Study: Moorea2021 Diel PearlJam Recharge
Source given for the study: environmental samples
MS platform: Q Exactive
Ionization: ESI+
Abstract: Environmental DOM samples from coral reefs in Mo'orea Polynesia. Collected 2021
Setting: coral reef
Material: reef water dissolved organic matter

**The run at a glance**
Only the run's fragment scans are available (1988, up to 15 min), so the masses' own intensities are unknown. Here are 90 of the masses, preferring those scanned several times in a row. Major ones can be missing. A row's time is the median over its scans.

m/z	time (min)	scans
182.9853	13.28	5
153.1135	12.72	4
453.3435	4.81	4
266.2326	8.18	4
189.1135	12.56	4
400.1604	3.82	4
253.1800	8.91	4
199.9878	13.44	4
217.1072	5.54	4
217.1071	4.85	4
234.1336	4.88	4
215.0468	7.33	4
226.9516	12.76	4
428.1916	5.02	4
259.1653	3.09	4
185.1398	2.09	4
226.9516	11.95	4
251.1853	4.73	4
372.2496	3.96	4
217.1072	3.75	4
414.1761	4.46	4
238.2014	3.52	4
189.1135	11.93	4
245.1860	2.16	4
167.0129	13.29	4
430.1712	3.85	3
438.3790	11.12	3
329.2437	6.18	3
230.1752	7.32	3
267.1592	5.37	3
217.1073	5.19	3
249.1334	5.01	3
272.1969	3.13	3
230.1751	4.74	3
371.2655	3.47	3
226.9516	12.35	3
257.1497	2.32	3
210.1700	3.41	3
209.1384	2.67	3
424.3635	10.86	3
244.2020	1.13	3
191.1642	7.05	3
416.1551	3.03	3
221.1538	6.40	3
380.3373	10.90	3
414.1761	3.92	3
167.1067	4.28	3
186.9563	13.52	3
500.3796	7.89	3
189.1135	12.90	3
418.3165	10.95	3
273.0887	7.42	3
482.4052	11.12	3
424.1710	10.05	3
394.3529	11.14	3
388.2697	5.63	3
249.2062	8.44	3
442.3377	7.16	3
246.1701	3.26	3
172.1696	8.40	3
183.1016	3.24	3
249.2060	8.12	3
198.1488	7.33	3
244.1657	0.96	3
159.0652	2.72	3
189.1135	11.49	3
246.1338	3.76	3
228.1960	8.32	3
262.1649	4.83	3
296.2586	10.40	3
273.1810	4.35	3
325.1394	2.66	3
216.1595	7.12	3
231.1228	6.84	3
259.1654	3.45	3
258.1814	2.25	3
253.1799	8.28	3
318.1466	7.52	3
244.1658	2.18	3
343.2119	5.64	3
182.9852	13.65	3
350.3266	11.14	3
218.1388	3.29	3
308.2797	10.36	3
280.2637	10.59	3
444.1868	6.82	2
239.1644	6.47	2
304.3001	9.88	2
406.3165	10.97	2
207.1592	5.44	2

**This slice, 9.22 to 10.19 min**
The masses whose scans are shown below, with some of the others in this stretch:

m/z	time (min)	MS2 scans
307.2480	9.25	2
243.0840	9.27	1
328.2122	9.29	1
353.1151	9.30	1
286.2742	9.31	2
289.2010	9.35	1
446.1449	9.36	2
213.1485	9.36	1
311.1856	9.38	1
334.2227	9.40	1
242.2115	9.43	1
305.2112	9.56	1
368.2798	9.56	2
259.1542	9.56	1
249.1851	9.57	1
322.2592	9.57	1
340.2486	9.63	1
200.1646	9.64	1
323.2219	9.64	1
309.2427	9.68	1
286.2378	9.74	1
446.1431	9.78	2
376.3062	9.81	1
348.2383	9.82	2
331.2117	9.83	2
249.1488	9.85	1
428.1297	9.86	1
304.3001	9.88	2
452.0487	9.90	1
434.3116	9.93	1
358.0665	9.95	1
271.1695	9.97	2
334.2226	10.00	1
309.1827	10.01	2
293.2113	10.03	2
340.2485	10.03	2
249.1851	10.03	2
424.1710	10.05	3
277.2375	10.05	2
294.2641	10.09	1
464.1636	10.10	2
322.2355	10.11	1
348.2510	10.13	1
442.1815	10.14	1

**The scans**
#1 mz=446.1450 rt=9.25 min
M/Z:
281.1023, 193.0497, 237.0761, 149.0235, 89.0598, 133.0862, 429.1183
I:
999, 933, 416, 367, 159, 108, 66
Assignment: The ion is C22H24NO9+. (p = 1.00). Likely class: Carboxylic acids and derivatives.
Annotated peaks: 429.1183 = C22H21O9+ (NH3 lost); 281.1023 = C14H17O6+; 237.0761 = C12H13O5+; 193.0497 = C10H9O4+; 149.0235 = C8H5O3+; 133.0862 = C6H13O3+; 89.0598 = C4H9O2+

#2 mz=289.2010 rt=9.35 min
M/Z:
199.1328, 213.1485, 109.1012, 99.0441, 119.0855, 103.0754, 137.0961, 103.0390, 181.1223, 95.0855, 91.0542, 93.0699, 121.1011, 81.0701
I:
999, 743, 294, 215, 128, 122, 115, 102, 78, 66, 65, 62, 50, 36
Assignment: C15H29O5+; most likely C15H28O5 as [M+H]+. No structure assigned. (p = 0.94).
Annotated peaks: 213.1485 = C12H21O3+ (C3H8O2 lost); 199.1328 = C11H19O3+ (C4H10O2 lost); 137.0961 = C9H13O+; 121.1011 = C9H13+; 119.0855 = C9H11+; 109.1012 = C8H13+; 103.0754 = C5H11O2+; 103.0390 = C4H7O3+; 99.0441 = C5H7O2+; 95.0855 = C7H11+; 93.0699 = C7H9+; 91.0542 = C7H7+

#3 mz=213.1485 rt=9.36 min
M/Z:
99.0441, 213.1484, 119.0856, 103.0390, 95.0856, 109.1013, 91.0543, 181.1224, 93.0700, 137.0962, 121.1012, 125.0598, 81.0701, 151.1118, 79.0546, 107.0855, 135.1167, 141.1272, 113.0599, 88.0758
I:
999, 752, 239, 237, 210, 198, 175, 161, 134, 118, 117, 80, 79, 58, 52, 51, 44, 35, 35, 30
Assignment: The ion is C12H21O3+. (p = 1.00).
Annotated peaks: 213.1484 = precursor; 181.1224 = C11H17O2+ (CH4O lost); 151.1118 = C10H15O+ (C2H6O2 lost); 137.0962 = C9H13O+ (C3H8O2 lost); 135.1167 = C10H15+ (C2H6O3 lost); 125.0598 = C7H9O2+ (C5H12O lost); 121.1012 = C9H13+ (C3H8O3 lost); 119.0856 = C9H11+; 109.1013 = C8H13+; 107.0855 = C8H11+; 103.0390 = C4H7O3+; 99.0441 = C5H7O2+; 95.0856 = C7H11+; 93.0700 = C7H9+; 91.0543 = C7H7+; 81.0701 = C6H9+; 79.0546 = C6H7+

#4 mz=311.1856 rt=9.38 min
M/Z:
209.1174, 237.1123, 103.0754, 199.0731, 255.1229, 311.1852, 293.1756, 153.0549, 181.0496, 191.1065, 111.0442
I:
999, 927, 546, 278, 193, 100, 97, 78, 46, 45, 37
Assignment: Tentative composition C17H27O5+. (p = 0.83).
Annotated peaks: 311.1852 = precursor; 293.1756 = C17H25O4+ (H2O lost); 255.1229 = C13H19O5+ (C4H8 lost); 237.1123 = C13H17O4+ (C4H10O lost); 209.1174 = C12H17O3+; 191.1065 = C12H15O2+; 181.0496 = C9H9O4+; 153.0549 = C8H9O3+; 103.0754 = C5H11O2+

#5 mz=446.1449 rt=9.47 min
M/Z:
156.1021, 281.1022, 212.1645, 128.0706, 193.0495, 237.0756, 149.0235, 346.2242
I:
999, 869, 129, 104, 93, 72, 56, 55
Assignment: Tentative composition C22H24NO9+. (p = 0.88).
Annotated peaks: 281.1022 = C14H17O6+; 237.0756 = C12H13O5+; 193.0495 = C10H9O4+; 156.1021 = C8H14NO2+; 149.0235 = C8H5O3+

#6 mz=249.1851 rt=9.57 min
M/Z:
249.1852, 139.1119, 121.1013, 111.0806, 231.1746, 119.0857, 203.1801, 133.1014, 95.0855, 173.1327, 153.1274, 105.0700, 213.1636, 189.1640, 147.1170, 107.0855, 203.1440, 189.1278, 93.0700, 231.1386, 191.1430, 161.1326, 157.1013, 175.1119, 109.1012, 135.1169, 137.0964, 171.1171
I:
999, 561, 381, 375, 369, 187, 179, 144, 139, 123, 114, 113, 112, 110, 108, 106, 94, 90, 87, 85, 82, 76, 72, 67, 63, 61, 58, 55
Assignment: The ion is C16H25O2+. (p = 1.00).
Annotated peaks: 249.1852 = precursor; 231.1746 = C16H23O+ (H2O lost); 213.1636 = C16H21+ (2 H2O lost); 203.1801 = C15H23+ (CH2O2 lost); 203.1440 = C14H19O+ (C2H6O lost); 191.1430 = C13H19O+ (C3H6O lost); 189.1640 = C14H21+ (C2H4O2 lost); 189.1278 = C13H17O+ (C3H8O lost); 175.1119 = C12H15O+ (C4H10O lost); 173.1327 = C13H17+ (C3H8O2 lost); 171.1171 = C13H15+; 161.1326 = C12H17+ (C4H8O2 lost); 153.1274 = C10H17O+ (C6H8O lost); 147.1170 = C11H15+; 139.1119 = C9H15O+; 137.0964 = C9H13O+; 135.1169 = C10H15+; 133.1014 = C10H13+; 121.1013 = C9H13+; 119.0857 = C9H11+; 111.0806 = C7H11O+; 109.1012 = C8H13+; 107.0855 = C8H11+; 105.0700 = C8H9+; 95.0855 = C7H11+; 93.0700 = C7H9+

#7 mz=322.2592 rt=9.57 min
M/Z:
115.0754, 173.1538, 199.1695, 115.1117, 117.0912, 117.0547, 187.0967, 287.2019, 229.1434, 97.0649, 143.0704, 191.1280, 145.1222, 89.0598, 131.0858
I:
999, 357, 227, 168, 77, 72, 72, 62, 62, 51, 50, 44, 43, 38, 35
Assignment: C16H36NO5+; most likely C16H32O5 as [M+NH4]+. No structure assigned. This scan alone may not settle the call. (p = 0.84).
Annotated peaks: 191.1280 = C9H19O4+; 173.1538 = C10H21O2+; 145.1222 = C8H17O2+; 143.0704 = C7H11O3+; 117.0912 = C6H13O2+; 117.0547 = C5H9O3+; 115.1117 = C7H15O+; 115.0754 = C6H11O2+; 97.0649 = C6H9O+

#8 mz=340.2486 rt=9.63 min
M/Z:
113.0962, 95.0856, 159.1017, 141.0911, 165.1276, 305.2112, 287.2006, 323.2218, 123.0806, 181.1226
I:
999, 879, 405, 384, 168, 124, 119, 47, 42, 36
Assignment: The ion is C19H34NO4+. (p = 1.00).
Annotated peaks: 323.2218 = C19H31O4+ (NH3 lost); 305.2112 = C19H29O3+ (H2O + NH3 lost); 287.2006 = C19H27O2+ (2 H2O + NH3 lost); 165.1276 = C11H17O+; 159.1017 = C8H15O3+; 141.0911 = C8H13O2+; 123.0806 = C8H11O+; 113.0962 = C7H13O+; 95.0856 = C7H11+

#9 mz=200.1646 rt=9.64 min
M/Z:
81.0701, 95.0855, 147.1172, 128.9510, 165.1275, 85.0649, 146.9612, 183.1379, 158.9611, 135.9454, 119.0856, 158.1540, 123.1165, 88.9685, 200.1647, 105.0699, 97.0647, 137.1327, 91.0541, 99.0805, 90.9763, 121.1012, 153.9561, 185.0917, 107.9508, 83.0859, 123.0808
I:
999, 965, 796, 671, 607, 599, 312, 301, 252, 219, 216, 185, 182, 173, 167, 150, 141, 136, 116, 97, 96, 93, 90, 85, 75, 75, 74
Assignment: The ion is C11H22NO2+. (p = 0.96).
Annotated peaks: 200.1647 = precursor; 183.1379 = C11H19O2+ (NH3 lost); 165.1275 = C11H17O+ (H2O + NH3 lost); 158.1540 = C9H20NO+ (C2H2O lost); 147.1172 = C11H15+ (2 H2O + NH3 lost); 137.1327 = C10H17+ (CH5NO2 lost); 123.1165 = C9H15+ (C2H7NO2 lost); 123.0808 = C8H11O+; 121.1012 = C9H13+; 119.0856 = C9H11+; 105.0699 = C8H9+; 99.0805 = C6H11O+; 97.0647 = C6H9O+; 95.0855 = C7H11+; 91.0541 = C7H7+; 85.0649 = C5H9O+; 83.0859 = C6H11+; 81.0701 = C6H9+

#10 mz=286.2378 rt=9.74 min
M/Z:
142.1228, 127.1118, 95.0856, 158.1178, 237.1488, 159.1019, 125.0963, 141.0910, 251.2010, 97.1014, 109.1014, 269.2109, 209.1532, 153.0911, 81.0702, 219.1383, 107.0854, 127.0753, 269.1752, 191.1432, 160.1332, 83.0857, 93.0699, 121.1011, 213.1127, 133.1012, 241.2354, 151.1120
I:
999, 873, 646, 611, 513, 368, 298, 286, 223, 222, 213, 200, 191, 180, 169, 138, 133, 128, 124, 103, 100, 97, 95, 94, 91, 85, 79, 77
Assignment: The ion is C16H32NO3+. (p = 0.97).
Annotated peaks: 269.2109 = C16H29O3+ (NH3 lost); 251.2010 = C16H27O2+ (H2O + NH3 lost); 209.1532 = C13H21O2+; 191.1432 = C13H19O+; 160.1332 = C8H18NO2+; 159.1019 = C8H15O3+; 158.1178 = C8H16NO2+; 153.0911 = C9H13O2+; 151.1120 = C10H15O+; 141.0910 = C8H13O2+; 133.1012 = C10H13+; 127.1118 = C8H15O+; 127.0753 = C7H11O2+; 125.0963 = C8H13O+; 121.1011 = C9H13+; 109.1014 = C8H13+; 107.0854 = C8H11+; 97.1014 = C7H13+; 95.0856 = C7H11+; 93.0699 = C7H9+; 83.0857 = C6H11+; 81.0702 = C6H9+

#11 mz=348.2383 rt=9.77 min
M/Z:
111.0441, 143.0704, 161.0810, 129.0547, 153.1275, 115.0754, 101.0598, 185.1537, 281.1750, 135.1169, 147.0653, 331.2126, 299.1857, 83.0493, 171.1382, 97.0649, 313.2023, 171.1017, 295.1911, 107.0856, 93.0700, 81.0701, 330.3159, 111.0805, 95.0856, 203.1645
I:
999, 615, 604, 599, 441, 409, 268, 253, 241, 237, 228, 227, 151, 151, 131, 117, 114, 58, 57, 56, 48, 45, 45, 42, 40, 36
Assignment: C17H34NO6+; most likely C17H30O6 as [M+NH4]+. No structure assigned. (p = 1.00).
Annotated peaks: 331.2126 = C17H31O6+ (NH3 lost); 299.1857 = C16H27O5+; 295.1911 = C17H27O4+ (2 H2O + NH3 lost); 281.1750 = C16H25O4+; 185.1537 = C11H21O2+; 171.1382 = C10H19O2+; 171.1017 = C9H15O3+; 161.0810 = C7H13O4+; 153.1275 = C10H17O+; 147.0653 = C6H11O4+; 143.0704 = C7H11O3+; 135.1169 = C10H15+; 129.0547 = C6H9O3+; 115.0754 = C6H11O2+; 111.0805 = C7H11O+; 111.0441 = C6H7O2+; 107.0856 = C8H11+; 101.0598 = C5H9O2+; 97.0649 = C6H9O+; 95.0856 = C7H11+; 93.0700 = C7H9+; 83.0493 = C5H7O+; 81.0701 = C6H9+

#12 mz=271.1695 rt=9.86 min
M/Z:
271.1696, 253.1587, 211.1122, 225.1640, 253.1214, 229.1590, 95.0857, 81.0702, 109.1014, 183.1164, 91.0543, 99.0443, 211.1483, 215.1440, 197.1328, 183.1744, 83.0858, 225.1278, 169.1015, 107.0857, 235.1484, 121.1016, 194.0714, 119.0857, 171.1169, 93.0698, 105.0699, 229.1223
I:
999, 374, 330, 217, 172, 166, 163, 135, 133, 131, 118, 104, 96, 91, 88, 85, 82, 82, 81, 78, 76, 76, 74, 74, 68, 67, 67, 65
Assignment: The ion is C18H23O2+. (p = 1.00).
Annotated peaks: 271.1696 = precursor; 253.1587 = C18H21O+ (H2O lost); 235.1484 = C18H19+ (2 H2O lost); 229.1590 = C16H21O+ (C2H2O lost); 229.1223 = C15H17O2+ (C3H6 lost); 225.1640 = C17H21+ (CH2O2 lost); 225.1278 = C16H17O+ (C2H6O lost); 215.1440 = C15H19O+ (C3H4O lost); 211.1483 = C16H19+ (C2H4O2 lost); 211.1122 = C15H15O+ (C3H8O lost); 197.1328 = C15H17+ (C3H6O2 lost); 183.1164 = C14H15+ (C4H8O2 lost); 171.1169 = C13H15+; 169.1015 = C13H13+; 121.1016 = C9H13+; 119.0857 = C9H11+; 109.1014 = C8H13+; 107.0857 = C8H11+; 105.0699 = C8H9+; 99.0443 = C5H7O2+; 95.0857 = C7H11+; 93.0698 = C7H9+; 91.0543 = C7H7+; 83.0858 = C6H11+; 81.0702 = C6H9+

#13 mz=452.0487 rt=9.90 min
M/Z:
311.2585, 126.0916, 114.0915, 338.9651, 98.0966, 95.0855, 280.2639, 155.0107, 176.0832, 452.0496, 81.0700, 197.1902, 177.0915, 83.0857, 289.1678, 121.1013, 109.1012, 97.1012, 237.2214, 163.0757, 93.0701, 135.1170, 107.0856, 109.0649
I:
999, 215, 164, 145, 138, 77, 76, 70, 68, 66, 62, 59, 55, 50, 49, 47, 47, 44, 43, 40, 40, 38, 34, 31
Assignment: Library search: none. No formula scored well. By mass alone: 126.0916 C7H12NO+, 114.0915 C6H12NO+, 98.0966 C6H12N+, 95.0855 C7H11+, 81.0700 C6H9+.

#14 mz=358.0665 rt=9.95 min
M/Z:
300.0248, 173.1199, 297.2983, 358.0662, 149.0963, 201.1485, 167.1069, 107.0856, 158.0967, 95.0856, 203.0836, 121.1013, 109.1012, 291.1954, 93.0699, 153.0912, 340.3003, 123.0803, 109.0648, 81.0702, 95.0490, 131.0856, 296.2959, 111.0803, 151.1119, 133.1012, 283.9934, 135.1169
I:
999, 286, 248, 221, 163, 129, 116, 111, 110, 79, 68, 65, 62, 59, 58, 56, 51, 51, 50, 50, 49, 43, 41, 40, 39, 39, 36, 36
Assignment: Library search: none. Ranked ion formulas (unconfirmed): C12H18NNaO8P+, score 0.37; C19H17ClNO2S+, score 0.31. By mass alone: 153.0912 C9H13O2+, 149.0963 C10H13O+, 123.0803 C8H11O+, 121.1013 C9H13+, 109.1012 C8H13+, 109.0648 C7H9O+, 107.0856 C8H11+, 95.0856 C7H11+, 93.0699 C7H9+, 81.0702 C6H9+.

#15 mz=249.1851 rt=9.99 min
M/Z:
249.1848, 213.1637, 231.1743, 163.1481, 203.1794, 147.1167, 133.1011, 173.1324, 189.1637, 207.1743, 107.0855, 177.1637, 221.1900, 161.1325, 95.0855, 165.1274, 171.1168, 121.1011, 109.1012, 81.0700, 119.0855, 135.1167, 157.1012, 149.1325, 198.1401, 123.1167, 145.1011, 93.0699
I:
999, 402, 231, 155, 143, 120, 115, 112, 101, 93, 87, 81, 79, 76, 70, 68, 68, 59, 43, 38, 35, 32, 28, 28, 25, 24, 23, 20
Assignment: C16H25O2+; most likely C16H24O2 as [M+H]+. No structure assigned. (p = 0.77).
Annotated peaks: 249.1848 = precursor; 231.1743 = C16H23O+ (H2O lost); 221.1900 = C15H25O+ (CO lost); 213.1637 = C16H21+ (2 H2O lost); 207.1743 = C14H23O+ (C2H2O lost); 203.1794 = C15H23+ (CH2O2 lost); 189.1637 = C14H21+ (C2H4O2 lost); 177.1637 = C13H21+ (C3H4O2 lost); 173.1324 = C13H17+ (C3H8O2 lost); 171.1168 = C13H15+; 165.1274 = C11H17O+ (C5H8O lost); 163.1481 = C12H19+ (C4H6O2 lost); 161.1325 = C12H17+ (C4H8O2 lost); 149.1325 = C11H17+; 147.1167 = C11H15+; 145.1011 = C11H13+; 135.1167 = C10H15+; 133.1011 = C10H13+; 123.1167 = C9H15+; 121.1011 = C9H13+; 119.0855 = C9H11+; 109.1012 = C8H13+; 107.0855 = C8H11+; 95.0855 = C7H11+; 93.0699 = C7H9+; 81.0700 = C6H9+

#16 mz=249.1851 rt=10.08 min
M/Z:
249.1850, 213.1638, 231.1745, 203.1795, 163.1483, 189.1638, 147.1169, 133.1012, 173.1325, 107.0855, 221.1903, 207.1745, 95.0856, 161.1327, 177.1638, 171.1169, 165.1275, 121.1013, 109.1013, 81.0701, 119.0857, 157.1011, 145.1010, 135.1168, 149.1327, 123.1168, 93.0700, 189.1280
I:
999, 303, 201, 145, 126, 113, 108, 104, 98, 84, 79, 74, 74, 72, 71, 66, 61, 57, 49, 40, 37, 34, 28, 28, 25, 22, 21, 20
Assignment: The ion is C16H25O2+. (p = 1.00).
Annotated peaks: 249.1850 = precursor; 231.1745 = C16H23O+ (H2O lost); 221.1903 = C15H25O+ (CO lost); 213.1638 = C16H21+ (2 H2O lost); 207.1745 = C14H23O+ (C2H2O lost); 203.1795 = C15H23+ (CH2O2 lost); 189.1638 = C14H21+ (C2H4O2 lost); 189.1280 = C13H17O+ (C3H8O lost); 177.1638 = C13H21+ (C3H4O2 lost); 173.1325 = C13H17+ (C3H8O2 lost); 171.1169 = C13H15+; 165.1275 = C11H17O+ (C5H8O lost); 163.1483 = C12H19+ (C4H6O2 lost); 161.1327 = C12H17+ (C4H8O2 lost); 149.1327 = C11H17+; 147.1169 = C11H15+; 145.1010 = C11H13+; 135.1168 = C10H15+; 133.1012 = C10H13+; 123.1168 = C9H15+; 121.1013 = C9H13+; 119.0857 = C9H11+; 109.1013 = C8H13+; 107.0855 = C8H11+; 95.0856 = C7H11+; 93.0700 = C7H9+; 81.0701 = C6H9+

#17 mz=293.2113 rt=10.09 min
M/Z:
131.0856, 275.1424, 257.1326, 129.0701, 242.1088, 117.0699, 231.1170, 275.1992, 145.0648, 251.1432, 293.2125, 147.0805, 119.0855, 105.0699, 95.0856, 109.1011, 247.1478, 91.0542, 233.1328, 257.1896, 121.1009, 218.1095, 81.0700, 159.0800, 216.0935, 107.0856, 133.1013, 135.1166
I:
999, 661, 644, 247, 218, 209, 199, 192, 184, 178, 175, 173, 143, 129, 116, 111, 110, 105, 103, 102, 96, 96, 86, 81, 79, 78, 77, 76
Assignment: The ion is C18H29O3+. (p = 1.00).
Annotated peaks: 293.2125 = precursor; 257.1896 = C18H25O+ (2 H2O lost); 159.0800 = C11H11O+; 147.0805 = C10H11O+; 145.0648 = C10H9O+; 135.1166 = C10H15+; 133.1013 = C10H13+; 131.0856 = C10H11+; 129.0701 = C10H9+; 121.1009 = C9H13+; 119.0855 = C9H11+; 117.0699 = C9H9+; 109.1011 = C8H13+; 107.0856 = C8H11+; 105.0699 = C8H9+; 95.0856 = C7H11+; 91.0542 = C7H7+; 81.0700 = C6H9+

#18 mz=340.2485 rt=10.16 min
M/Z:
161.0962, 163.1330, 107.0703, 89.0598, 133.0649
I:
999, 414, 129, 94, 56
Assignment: The ion is C19H34NO4+. (p = 1.00).
Annotated peaks: 163.1330 = C8H19O3+; 161.0962 = C11H13O+; 133.0649 = C9H9O+; 107.0703 = C4H11O3+

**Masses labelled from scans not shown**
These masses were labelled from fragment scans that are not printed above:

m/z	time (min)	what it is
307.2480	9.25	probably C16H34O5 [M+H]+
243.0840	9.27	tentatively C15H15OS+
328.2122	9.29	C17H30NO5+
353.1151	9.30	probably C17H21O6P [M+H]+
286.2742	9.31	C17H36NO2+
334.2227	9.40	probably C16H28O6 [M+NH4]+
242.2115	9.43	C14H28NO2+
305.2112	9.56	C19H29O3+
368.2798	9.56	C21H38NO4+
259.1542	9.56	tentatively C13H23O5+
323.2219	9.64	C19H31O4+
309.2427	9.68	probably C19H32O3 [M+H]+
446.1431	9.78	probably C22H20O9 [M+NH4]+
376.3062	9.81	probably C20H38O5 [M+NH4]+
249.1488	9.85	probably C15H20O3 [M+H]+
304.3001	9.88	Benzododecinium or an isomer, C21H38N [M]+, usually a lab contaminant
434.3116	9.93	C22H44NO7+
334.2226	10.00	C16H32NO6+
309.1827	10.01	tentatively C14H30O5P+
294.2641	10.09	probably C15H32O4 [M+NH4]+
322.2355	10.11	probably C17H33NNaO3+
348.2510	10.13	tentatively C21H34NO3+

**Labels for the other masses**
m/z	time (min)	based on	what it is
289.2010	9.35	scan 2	probably C15H28O5 [M+H]+
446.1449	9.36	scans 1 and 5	C22H24NO9+
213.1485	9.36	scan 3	C12H21O3+
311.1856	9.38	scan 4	tentatively C17H27O5+
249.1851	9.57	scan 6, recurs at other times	C16H25O2+ (perhaps background, or a peak's tail)
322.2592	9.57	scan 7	probably C16H32O5 [M+NH4]+
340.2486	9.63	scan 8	C19H34NO4+
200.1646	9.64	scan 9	C11H22NO2+
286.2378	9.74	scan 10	C16H32NO3+
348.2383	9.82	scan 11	probably C17H30O6 [M+NH4]+
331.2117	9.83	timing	probably [M+H]+ of the molecule that gives 348.2383 (C17H30O6)
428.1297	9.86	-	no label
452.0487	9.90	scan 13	no label
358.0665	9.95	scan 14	no label
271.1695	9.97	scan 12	C18H23O2+
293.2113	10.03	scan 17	C18H29O3+
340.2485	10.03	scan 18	C19H34NO4+
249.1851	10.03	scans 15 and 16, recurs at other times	probably C16H24O2 [M+H]+ (perhaps background, or a peak's tail)
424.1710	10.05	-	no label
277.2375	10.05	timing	probably [M+H]+ of the molecule that gives 294.2641 (C15H32O4)
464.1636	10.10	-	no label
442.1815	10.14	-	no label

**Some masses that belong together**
- At 9.82 min, 2 masses probably come from one molecule, C17H30O6: 348.2383 [M+NH4]+ and 331.2117 [M+H]+.
- At 10.09 min, 2 masses probably come from one molecule, C15H32O4: 294.2641 [M+NH4]+ and 277.2375 [M+H]+.